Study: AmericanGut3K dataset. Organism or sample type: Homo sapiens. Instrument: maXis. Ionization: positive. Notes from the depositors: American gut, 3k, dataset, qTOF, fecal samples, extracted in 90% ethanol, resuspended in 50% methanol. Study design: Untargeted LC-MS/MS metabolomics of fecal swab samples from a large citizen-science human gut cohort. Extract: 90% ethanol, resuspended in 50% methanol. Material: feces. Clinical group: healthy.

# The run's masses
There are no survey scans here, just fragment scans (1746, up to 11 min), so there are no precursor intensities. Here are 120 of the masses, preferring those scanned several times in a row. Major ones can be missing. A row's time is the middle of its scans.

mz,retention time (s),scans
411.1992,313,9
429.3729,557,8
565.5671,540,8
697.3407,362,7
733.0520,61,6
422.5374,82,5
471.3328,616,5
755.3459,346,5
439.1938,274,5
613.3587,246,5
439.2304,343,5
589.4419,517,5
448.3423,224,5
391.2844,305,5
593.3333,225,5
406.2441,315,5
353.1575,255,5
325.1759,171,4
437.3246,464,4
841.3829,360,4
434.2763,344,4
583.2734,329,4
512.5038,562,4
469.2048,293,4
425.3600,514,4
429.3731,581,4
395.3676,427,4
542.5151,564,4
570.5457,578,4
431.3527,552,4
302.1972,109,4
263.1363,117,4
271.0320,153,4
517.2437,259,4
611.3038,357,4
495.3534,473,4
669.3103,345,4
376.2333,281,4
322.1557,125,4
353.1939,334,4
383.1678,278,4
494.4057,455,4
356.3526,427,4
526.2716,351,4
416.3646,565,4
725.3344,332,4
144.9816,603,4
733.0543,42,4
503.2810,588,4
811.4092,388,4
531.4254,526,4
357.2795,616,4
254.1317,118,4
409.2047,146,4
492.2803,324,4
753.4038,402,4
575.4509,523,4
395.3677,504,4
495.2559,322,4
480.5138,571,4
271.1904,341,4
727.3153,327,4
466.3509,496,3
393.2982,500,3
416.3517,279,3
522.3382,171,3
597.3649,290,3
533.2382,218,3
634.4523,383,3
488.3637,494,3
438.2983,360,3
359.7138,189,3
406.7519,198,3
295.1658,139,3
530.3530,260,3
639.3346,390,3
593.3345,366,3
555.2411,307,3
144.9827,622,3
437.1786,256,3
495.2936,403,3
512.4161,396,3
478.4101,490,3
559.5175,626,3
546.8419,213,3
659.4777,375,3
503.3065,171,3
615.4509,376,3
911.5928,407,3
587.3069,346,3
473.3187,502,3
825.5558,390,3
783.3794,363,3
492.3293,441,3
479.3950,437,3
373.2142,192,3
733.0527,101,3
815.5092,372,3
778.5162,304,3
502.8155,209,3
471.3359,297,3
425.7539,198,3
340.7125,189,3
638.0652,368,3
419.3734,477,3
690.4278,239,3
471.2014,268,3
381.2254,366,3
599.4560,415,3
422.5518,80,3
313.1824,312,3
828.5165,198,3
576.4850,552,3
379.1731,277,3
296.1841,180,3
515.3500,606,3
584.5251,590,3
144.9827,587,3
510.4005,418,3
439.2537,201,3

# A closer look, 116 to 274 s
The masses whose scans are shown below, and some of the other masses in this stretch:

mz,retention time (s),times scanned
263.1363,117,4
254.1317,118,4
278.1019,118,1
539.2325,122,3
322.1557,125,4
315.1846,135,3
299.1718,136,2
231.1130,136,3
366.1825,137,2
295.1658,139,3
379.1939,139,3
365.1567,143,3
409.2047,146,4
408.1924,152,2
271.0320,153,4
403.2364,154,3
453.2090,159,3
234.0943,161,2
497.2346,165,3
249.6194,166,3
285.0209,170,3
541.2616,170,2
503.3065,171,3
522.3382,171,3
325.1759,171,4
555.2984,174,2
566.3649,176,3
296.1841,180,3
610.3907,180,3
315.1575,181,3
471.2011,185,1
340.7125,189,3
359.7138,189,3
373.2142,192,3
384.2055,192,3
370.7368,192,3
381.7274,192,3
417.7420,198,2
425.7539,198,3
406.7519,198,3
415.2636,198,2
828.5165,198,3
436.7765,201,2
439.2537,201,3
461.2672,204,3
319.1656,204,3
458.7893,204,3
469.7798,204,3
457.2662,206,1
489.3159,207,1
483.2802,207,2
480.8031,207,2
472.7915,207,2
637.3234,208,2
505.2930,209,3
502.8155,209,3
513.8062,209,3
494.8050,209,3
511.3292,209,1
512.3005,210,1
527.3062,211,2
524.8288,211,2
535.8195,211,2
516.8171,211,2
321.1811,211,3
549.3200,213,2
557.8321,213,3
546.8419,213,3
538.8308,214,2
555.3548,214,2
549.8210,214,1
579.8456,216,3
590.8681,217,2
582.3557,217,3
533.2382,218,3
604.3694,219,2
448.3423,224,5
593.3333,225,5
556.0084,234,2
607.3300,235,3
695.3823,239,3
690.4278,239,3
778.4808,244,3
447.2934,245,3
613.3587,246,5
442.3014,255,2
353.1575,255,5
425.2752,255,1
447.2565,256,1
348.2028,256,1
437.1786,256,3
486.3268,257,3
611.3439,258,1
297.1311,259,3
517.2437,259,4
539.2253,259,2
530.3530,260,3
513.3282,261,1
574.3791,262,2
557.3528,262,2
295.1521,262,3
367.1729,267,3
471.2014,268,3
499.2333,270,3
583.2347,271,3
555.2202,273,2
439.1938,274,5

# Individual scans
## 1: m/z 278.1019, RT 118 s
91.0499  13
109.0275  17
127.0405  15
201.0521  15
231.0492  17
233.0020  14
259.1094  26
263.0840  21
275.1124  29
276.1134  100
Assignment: Best ion formula, uncertain: C14H16NO5+. This ion alone may not settle the call.

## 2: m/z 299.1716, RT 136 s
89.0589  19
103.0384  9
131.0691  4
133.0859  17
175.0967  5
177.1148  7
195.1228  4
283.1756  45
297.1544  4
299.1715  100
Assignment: Ranked ion formulas (unconfirmed): C13H23N4O4+, score 0.44; C12H27O8+, score 0.27. Small ions: 89.0589 C4H9O2+. Often a marker: 89.0589 (polyethylene glycol unit); isomers are possible.

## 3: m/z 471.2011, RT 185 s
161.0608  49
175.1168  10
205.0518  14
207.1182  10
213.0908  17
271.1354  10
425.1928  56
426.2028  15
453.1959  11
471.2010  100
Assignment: Neutral losses: CH2O2 to 425.1928.

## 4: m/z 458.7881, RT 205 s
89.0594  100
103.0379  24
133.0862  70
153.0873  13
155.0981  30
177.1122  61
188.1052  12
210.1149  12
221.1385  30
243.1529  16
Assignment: Small ions: 103.0379 C4H7O3+, 89.0594 C4H9O2+. Often a marker: 89.0594 (polyethylene glycol unit); isomers are possible.

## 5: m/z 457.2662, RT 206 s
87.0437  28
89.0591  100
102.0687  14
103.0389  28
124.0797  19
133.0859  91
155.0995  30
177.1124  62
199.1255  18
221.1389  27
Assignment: Best ion formula, uncertain: C20H41O11+. This scan alone may not settle the call.
Peaks: 87.0437 C4H7O2+; 89.0591 C4H9O2+; 103.0389 C4H7O3+; 177.1124 C8H17O4+; 221.1389 C10H21O5+

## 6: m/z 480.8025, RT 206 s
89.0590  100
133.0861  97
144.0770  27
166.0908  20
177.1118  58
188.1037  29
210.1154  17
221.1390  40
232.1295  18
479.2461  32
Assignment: Small ions: 89.0590 C4H9O2+. Often a marker: 89.0590 (polyethylene glycol unit); isomers are possible.

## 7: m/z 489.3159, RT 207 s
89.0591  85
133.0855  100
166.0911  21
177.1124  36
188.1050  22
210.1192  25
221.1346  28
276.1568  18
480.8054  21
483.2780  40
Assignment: Small ions: 89.0591 C4H9O2+. Often a marker: 89.0591 (polyethylene glycol unit); isomers are possible.

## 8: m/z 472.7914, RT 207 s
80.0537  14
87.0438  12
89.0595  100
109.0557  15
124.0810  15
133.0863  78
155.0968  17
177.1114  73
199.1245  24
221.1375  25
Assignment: Small ions: 89.0595 C4H9O2+, 87.0438 C4H7O2+. Often a marker: 89.0595 (polyethylene glycol unit); isomers are possible.

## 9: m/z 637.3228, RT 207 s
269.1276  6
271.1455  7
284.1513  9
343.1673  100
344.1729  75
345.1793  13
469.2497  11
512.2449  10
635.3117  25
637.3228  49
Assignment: Likely formula C17H22N2O4 ([2M+H]+, ion C34H45N4O8+). This ion alone may not settle the call.
Peaks: 269.1276 C16H17N2O2+; 345.1793 C19H25N2O4+; 512.2449 C32H34NO5+; 637.3228 C34H45N4O8+ precursor

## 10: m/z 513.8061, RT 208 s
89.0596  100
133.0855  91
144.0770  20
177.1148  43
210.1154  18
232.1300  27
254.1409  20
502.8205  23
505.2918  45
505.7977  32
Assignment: Small ions: 89.0596 C4H9O2+. Often a marker: 89.0596 (polyethylene glycol unit); isomers are possible.

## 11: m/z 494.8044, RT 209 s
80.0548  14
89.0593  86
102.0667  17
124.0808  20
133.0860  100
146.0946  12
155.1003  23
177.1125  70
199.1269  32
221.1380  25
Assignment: Small ions: 89.0593 C4H9O2+. Often a marker: 89.0593 (polyethylene glycol unit); isomers are possible.

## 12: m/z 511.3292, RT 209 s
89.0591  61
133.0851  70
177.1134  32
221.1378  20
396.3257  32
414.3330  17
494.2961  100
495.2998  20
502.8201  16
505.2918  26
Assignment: Best ion formula, uncertain: C28H47O8+. This scan alone may not settle the call.

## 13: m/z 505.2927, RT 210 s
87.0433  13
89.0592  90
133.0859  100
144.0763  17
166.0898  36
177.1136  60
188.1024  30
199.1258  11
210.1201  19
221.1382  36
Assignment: Small ions: 89.0592 C4H9O2+, 87.0433 C4H7O2+. Often a marker: 89.0592 (polyethylene glycol unit); isomers are possible.

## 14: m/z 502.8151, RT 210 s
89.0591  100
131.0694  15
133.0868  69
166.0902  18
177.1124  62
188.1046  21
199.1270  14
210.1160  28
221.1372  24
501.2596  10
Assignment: Small ions: 89.0591 C4H9O2+. Often a marker: 89.0591 (polyethylene glycol unit); isomers are possible.

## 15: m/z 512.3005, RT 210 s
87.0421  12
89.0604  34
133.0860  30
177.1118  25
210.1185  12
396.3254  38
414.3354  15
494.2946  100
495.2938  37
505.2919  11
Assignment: Best ion formula, uncertain: C27H46NO6S+. This scan alone may not settle the call.
Peaks: 414.3354 C27H44NO2+ (H2O4S lost); 494.2946 C27H44NO5S+ (H2O lost)

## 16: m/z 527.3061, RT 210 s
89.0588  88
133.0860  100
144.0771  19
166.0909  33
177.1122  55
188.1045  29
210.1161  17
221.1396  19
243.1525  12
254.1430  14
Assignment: Best ion formula, uncertain: C24H47O12+. This scan alone may not settle the call.
Peaks: 89.0588 C4H9O2+; 177.1122 C8H17O4+
Ranked candidates for C24H46O12 [M+H]+: C#COCCOCCOCCOCCOCCOCCOCCOCCOCCOCCOCCO, p=0.11; C=C(C)C(=O)OCCOCCOCCOCCOCCOCCOCCOCCOCCOCCO, p=0.05; other, p=0.84

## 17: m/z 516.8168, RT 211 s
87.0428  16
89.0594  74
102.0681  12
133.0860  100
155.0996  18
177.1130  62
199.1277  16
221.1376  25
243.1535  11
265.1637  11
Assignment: Small ions: 89.0594 C4H9O2+. Often a marker: 89.0594 (polyethylene glycol unit); isomers are possible.

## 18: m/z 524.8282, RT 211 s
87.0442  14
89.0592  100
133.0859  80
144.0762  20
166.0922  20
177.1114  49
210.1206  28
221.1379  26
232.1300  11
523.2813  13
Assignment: Small ions: 144.0762 C5H10N3O2+, 89.0592 C4H9O2+, 87.0442 C4H7O2+. Often a marker: 89.0592 (polyethylene glycol unit); isomers are possible.

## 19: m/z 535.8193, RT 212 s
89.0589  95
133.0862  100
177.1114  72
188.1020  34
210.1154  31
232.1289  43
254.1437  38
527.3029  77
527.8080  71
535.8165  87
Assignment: Small ions: 89.0589 C4H9O2+. Often a marker: 89.0589 (polyethylene glycol unit); isomers are possible.

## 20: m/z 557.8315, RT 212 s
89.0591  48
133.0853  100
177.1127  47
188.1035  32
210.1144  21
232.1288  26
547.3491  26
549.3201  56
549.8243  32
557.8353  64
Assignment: Small ions: 89.0591 C4H9O2+. Often a marker: 89.0591 (polyethylene glycol unit); isomers are possible.

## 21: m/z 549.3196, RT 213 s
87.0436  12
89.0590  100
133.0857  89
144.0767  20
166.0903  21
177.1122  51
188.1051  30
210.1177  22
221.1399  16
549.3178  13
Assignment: Small ions: 89.0590 C4H9O2+, 87.0436 C4H7O2+. Often a marker: 89.0590 (polyethylene glycol unit); isomers are possible.

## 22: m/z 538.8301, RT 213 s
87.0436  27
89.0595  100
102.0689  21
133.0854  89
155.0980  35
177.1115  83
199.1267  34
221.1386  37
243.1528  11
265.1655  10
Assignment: Small ions: 89.0595 C4H9O2+, 87.0436 C4H7O2+. Often a marker: 89.0595 (polyethylene glycol unit); isomers are possible.

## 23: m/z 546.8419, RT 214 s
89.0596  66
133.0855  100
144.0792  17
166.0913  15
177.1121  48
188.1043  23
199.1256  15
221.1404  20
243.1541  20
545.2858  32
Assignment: Small ions: 89.0596 C4H9O2+. Often a marker: 89.0596 (polyethylene glycol unit); isomers are possible.

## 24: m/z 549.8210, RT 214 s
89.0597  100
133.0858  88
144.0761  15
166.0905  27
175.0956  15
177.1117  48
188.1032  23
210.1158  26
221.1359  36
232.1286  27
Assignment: Small ions: 144.0761 C5H10N3O2+, 89.0597 C4H9O2+. Often a marker: 89.0597 (polyethylene glycol unit); isomers are possible.

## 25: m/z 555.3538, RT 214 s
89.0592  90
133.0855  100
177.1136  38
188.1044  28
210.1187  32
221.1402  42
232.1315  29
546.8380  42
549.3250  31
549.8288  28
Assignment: Best ion formula, uncertain: C30H51O9+. This scan alone may not settle the call. Much of the strong signal is not assigned to this ion.

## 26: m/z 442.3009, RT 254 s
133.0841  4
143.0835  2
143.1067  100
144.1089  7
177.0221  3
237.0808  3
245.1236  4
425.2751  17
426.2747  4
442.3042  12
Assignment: Best ion formula, uncertain: C20H44NO9+. This ion alone may not settle the call.
Peaks: 143.1067 C8H15O2+; 425.2751 C20H41O9+ (NH3 lost); 442.3042 C20H44NO9+ precursor

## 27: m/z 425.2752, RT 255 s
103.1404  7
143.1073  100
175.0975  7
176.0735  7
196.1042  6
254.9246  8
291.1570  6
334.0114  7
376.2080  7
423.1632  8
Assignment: Best ion formula, uncertain: C20H41O9+.
Peaks: 143.1073 C8H15O2+

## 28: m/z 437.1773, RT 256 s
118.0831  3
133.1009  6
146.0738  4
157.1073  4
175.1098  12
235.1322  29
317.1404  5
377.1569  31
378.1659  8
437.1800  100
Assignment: Best ion formula, uncertain: C20H30NaO9+.
Peaks: 175.1098 C10H16NaO+; 235.1322 C14H19O3+; 377.1569 C18H26NaO7+ (C2H4O2 lost); 437.1800 C20H30NaO9+ precursor

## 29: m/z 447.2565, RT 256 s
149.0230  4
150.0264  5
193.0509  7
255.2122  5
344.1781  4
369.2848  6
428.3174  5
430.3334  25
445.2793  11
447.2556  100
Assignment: Best ion formula, uncertain: C20H40NaO9+. This ion alone may not settle the call.

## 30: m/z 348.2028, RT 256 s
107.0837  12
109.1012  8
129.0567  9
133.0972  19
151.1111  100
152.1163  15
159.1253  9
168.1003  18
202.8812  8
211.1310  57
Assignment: Best ion formula, uncertain: C16H30NO7+.

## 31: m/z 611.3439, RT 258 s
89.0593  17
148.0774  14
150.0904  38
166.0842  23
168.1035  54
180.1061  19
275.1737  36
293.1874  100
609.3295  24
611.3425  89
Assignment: Likely formula C33H46N4O7 ([M+H]+, ion C33H47N4O7+).
Peaks: 150.0904 C9H12NO+; 275.1737 C16H23N2O2+; 293.1874 C19H23N3+•; 611.3425 C33H47N4O7+ precursor

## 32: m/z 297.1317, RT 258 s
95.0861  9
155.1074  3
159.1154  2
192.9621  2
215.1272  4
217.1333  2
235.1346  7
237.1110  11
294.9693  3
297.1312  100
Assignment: The ion is C13H22NaO6+. This scan alone may not settle the call.

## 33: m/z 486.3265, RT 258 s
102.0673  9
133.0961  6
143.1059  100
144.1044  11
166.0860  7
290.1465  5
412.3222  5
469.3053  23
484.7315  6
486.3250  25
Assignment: Likely formula C22H44O10 ([M+NH4]+, ion C22H48NO10+). This scan alone may not settle the call.
Peaks: 143.1059 C8H15O2+; 166.0860 C9H12NO2+; 486.3250 C22H48NO10+ precursor
Ranked candidates for C22H44O10 [M+NH4]+: CCCCCC(=O)OCCOCCOCCOCCOCCOCCOCCOCCO, p=0.41; other, p=0.59

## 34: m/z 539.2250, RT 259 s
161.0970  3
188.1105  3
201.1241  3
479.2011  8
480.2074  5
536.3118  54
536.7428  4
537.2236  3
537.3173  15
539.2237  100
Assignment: Best ion formula, uncertain: C28H36NaO9+.

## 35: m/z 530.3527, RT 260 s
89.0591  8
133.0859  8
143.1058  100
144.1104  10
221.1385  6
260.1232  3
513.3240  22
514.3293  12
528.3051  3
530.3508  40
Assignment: [M+NH4]+ of C24H48O11; best candidate, uncertain: CCCCCC(=O)OCCOCCOCCOCCOCCOCCOCCOCCOCCO. Class: Fatty Acyls.
Peaks: 89.0591 C4H9O2+; 143.1058 C8H15O2+; 221.1385 C10H21O5+; 513.3240 C24H49O11+ (NH3 lost); 530.3508 C24H52NO11+ precursor
Ranked candidates for C24H48O11 [M+NH4]+: CCCCCC(=O)OCCOCCOCCOCCOCCOCCOCCOCCOCCO, p=0.69; other, p=0.31

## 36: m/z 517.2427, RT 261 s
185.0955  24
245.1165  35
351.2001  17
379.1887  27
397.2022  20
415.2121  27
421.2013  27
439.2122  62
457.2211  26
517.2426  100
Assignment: Likely formula C28H36O9 ([M+H]+, ion C28H37O9+).
Peaks: 185.0955 C13H13O+; 245.1165 C15H17O3+; 351.2001 C16H31O8+; 379.1887 C24H27O4+; 397.2022 C24H29O5+; 415.2121 C24H31O6+; 421.2013 C26H29O5+; 439.2122 C26H31O6+ (C2H6O3 lost); 457.2211 C26H33O7+ (C2H4O2 lost); 517.2426 C28H37O9+ precursor

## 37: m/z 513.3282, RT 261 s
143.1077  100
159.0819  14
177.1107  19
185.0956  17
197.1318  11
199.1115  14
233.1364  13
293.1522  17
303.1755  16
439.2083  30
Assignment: Elutes with scan 35, and the two masses fit one molecule, C24H48O11, as [M+NH4]+ there and [M+H]+ here. The ion is then C24H49O11+.

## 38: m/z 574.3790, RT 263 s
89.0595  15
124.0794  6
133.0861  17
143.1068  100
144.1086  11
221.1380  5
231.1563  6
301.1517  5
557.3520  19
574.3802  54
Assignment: [M+NH4]+ of C26H52O12; best candidate, uncertain: CCCCCC(=O)OCCOCCOCCOCCOCCOCCOCCOCCOCCOCCO. Class: Fatty Acyls.
Peaks: 89.0595 C4H9O2+; 143.1068 C8H15O2+; 221.1380 C10H21O5+; 557.3520 C26H53O12+ (NH3 lost); 574.3802 C26H56NO12+ precursor
Ranked candidates for C26H52O12 [M+NH4]+: CCCCCC(=O)OCCOCCOCCOCCOCCOCCOCCOCCOCCOCCO, p=0.66; CCC(C)(C)C(=O)OCCOCCOCCOCCOCCOCCOCCOCCOCCOCCO, p=0.04; other, p=0.30

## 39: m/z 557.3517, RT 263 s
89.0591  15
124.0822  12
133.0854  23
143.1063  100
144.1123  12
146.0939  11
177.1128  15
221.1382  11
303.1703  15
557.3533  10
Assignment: Comes out with scan 38, and the two masses fit one molecule, C26H52O12, as [M+NH4]+ there and [M+H]+ here. That would make the ion C26H53O12+.
Peaks: 89.0591 C4H9O2+; 143.1063 C8H15O2+; 177.1128 C8H17O4+; 221.1382 C10H21O5+; 557.3533 C26H53O12+ precursor

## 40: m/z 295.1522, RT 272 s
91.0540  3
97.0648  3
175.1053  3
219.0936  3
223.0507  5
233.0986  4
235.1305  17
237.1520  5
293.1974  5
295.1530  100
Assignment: Best ion formula, uncertain: C14H24NaO5+. This scan alone may not settle the call.

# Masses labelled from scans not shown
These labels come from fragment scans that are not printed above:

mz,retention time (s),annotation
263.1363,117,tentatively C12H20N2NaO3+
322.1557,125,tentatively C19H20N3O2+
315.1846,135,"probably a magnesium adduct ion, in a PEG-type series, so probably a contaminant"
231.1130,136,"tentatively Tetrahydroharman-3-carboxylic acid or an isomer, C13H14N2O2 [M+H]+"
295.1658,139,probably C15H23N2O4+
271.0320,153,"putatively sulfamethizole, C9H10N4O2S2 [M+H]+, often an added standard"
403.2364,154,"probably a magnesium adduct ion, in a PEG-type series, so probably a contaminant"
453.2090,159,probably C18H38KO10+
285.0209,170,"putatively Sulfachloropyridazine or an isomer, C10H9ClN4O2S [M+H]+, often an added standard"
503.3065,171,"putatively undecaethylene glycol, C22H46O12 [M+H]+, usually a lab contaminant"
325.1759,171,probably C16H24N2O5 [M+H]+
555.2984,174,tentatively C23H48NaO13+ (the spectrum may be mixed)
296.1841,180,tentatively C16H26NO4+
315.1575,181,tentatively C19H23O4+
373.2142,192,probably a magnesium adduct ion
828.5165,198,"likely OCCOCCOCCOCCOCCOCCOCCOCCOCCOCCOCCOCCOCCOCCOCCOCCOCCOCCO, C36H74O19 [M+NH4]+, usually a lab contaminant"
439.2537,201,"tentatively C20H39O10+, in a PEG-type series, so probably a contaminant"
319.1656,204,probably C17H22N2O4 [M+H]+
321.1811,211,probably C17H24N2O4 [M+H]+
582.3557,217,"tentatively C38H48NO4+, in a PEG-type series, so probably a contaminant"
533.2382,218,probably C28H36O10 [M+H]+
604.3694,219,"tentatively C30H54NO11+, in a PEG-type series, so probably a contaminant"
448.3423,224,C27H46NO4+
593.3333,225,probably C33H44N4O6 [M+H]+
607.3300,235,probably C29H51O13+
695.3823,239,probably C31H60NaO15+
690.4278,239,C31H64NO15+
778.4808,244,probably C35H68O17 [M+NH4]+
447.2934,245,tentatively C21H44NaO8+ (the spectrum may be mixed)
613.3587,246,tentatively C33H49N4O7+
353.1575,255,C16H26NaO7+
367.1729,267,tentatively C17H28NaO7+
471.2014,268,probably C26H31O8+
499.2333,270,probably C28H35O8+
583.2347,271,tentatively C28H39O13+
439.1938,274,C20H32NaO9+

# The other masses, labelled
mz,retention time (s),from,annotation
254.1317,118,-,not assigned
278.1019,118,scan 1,tentatively C14H16NO5+
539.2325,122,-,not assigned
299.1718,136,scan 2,not assigned
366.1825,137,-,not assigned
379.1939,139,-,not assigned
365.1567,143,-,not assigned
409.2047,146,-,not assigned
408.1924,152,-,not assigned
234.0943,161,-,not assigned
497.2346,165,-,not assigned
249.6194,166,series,"probably a PEG-type polymer or detergent, in a series with steps of C2H4O"
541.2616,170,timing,"probably [M+K]+ of the molecule that gives 503.3065 (putatively undecaethylene glycol), usually a lab contaminant"
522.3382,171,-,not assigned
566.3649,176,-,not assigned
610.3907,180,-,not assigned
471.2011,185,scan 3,not assigned
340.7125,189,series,"probably a PEG-type polymer or detergent, in a series with steps of C2H4O"
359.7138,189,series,"probably a PEG-type polymer or detergent, in a series with steps of C2H4O"
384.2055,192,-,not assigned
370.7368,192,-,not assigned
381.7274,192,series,"probably a PEG-type polymer or detergent, in a series with steps of C2H4O"
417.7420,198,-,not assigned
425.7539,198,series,"probably a PEG-type polymer or detergent, in a series with steps of C2H4O"
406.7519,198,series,"probably a PEG-type polymer or detergent, in a series with steps of C2H4O"
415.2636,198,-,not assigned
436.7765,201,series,"probably a PEG-type polymer or detergent, in a series with steps of C2H4O"
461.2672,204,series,"probably a PEG-type polymer or detergent, in a series with steps of C2H4O"
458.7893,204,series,"probably a PEG-type polymer or detergent, in a series with steps of C2H4O"
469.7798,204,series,"probably a PEG-type polymer or detergent, in a series with steps of C2H4O"
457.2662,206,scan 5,"tentatively C20H41O11+, in a PEG-type series, so probably a contaminant"
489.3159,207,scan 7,not assigned
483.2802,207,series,"probably a PEG-type polymer or detergent, in a series with steps of C2H4O"
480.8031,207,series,"probably a PEG-type polymer or detergent, in a series with steps of C2H4O"
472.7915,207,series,"probably a PEG-type polymer or detergent, in a series with steps of C2H4O"
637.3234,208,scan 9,probably C17H22N2O4 [2M+H]+
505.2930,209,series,"probably a PEG-type polymer or detergent, in a series with steps of C2H4O"
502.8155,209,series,"probably a PEG-type polymer or detergent, in a series with steps of C2H4O"
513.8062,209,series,"probably a PEG-type polymer or detergent, in a series with steps of C2H4O"
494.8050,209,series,"probably a PEG-type polymer or detergent, in a series with steps of C2H4O"
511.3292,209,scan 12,tentatively C28H47O8+
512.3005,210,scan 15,tentatively C27H46NO6S+
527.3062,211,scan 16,"tentatively C24H47O12+, in a PEG-type series, so probably a contaminant"
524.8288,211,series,"probably a PEG-type polymer or detergent, in a series with steps of C2H4O"
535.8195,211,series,"probably a PEG-type polymer or detergent, in a series with steps of C2H4O"
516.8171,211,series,"probably a PEG-type polymer or detergent, in a series with steps of C2H4O"
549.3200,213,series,"probably a PEG-type polymer or detergent, in a series with steps of C2H4O"
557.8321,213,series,"probably a PEG-type polymer or detergent, in a series with steps of C2H4O"
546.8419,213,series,"probably a PEG-type polymer or detergent, in a series with steps of C2H4O"
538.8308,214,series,"probably a PEG-type polymer or detergent, in a series with steps of C2H4O"
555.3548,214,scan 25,tentatively C30H51O9+ (the spectrum may be mixed)
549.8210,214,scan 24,not assigned
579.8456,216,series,"probably a PEG-type polymer or detergent, in a series with steps of C2H4O"
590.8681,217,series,"probably a PEG-type polymer or detergent, in a series with steps of C2H4O"
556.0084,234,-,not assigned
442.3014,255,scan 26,"tentatively C20H44NO9+, in a PEG-type series, so probably a contaminant"
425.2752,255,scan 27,tentatively C20H41O9+
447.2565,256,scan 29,tentatively C20H40NaO9+
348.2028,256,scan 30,tentatively C16H30NO7+
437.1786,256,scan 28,tentatively C20H30NaO9+
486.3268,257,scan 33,"probably C22H44O10 [M+NH4]+, in a PEG-type series, so probably a contaminant"
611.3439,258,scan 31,probably C33H46N4O7 [M+H]+
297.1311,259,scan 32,probably C13H22NaO6+
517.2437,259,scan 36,probably C28H36O9 [M+H]+
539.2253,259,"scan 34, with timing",probably [M+Na]+ of the molecule that gives 517.2437 (C28H36O9)
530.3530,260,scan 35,"tentatively CCCCCC(=O)OCCOCCOCCOCCOCCOCCOCCOCCOCCO, C24H48O11 [M+NH4]+, usually a lab contaminant"
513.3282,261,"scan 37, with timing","probably [M+H]+ of the molecule that gives 530.3530 (tentatively CCCCCC(=O)OCCOCCOCCOCCOCCOCCOCCOCCOCCO), usually a lab contaminant"
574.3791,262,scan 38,"tentatively CCCCCC(=O)OCCOCCOCCOCCOCCOCCOCCOCCOCCOCCO, C26H52O12 [M+NH4]+, usually a lab contaminant"
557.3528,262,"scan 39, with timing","probably [M+H]+ of the molecule that gives 574.3791 (tentatively CCCCCC(=O)OCCOCCOCCOCCOCCOCCOCCOCCOCCOCCO), usually a lab contaminant"
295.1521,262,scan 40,tentatively C14H24NaO5+
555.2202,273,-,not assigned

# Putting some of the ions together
- At 171 s, 2 masses probably come from one molecule, putatively undecaethylene glycol (C22H46O12), usually a lab contaminant: 503.3065 [M+H]+ and 541.2616 [M+K]+.
- At 259 s, 2 masses probably come from one molecule, C28H36O9: 517.2437 [M+H]+ and 539.2253 [M+Na]+.
- At 260 s, 2 masses probably come from one molecule, tentatively CCCCCC(=O)OCCOCCOCCOCCOCCOCCOCCOCCOCCO (C24H48O11), usually a lab contaminant: 530.3530 [M+NH4]+ and 513.3282 [M+H]+.
- At 262 s, 2 masses probably come from one molecule, tentatively CCCCCC(=O)OCCOCCOCCOCCOCCOCCOCCOCCOCCOCCO (C26H52O12), usually a lab contaminant: 574.3791 [M+NH4]+ and 557.3528 [M+H]+.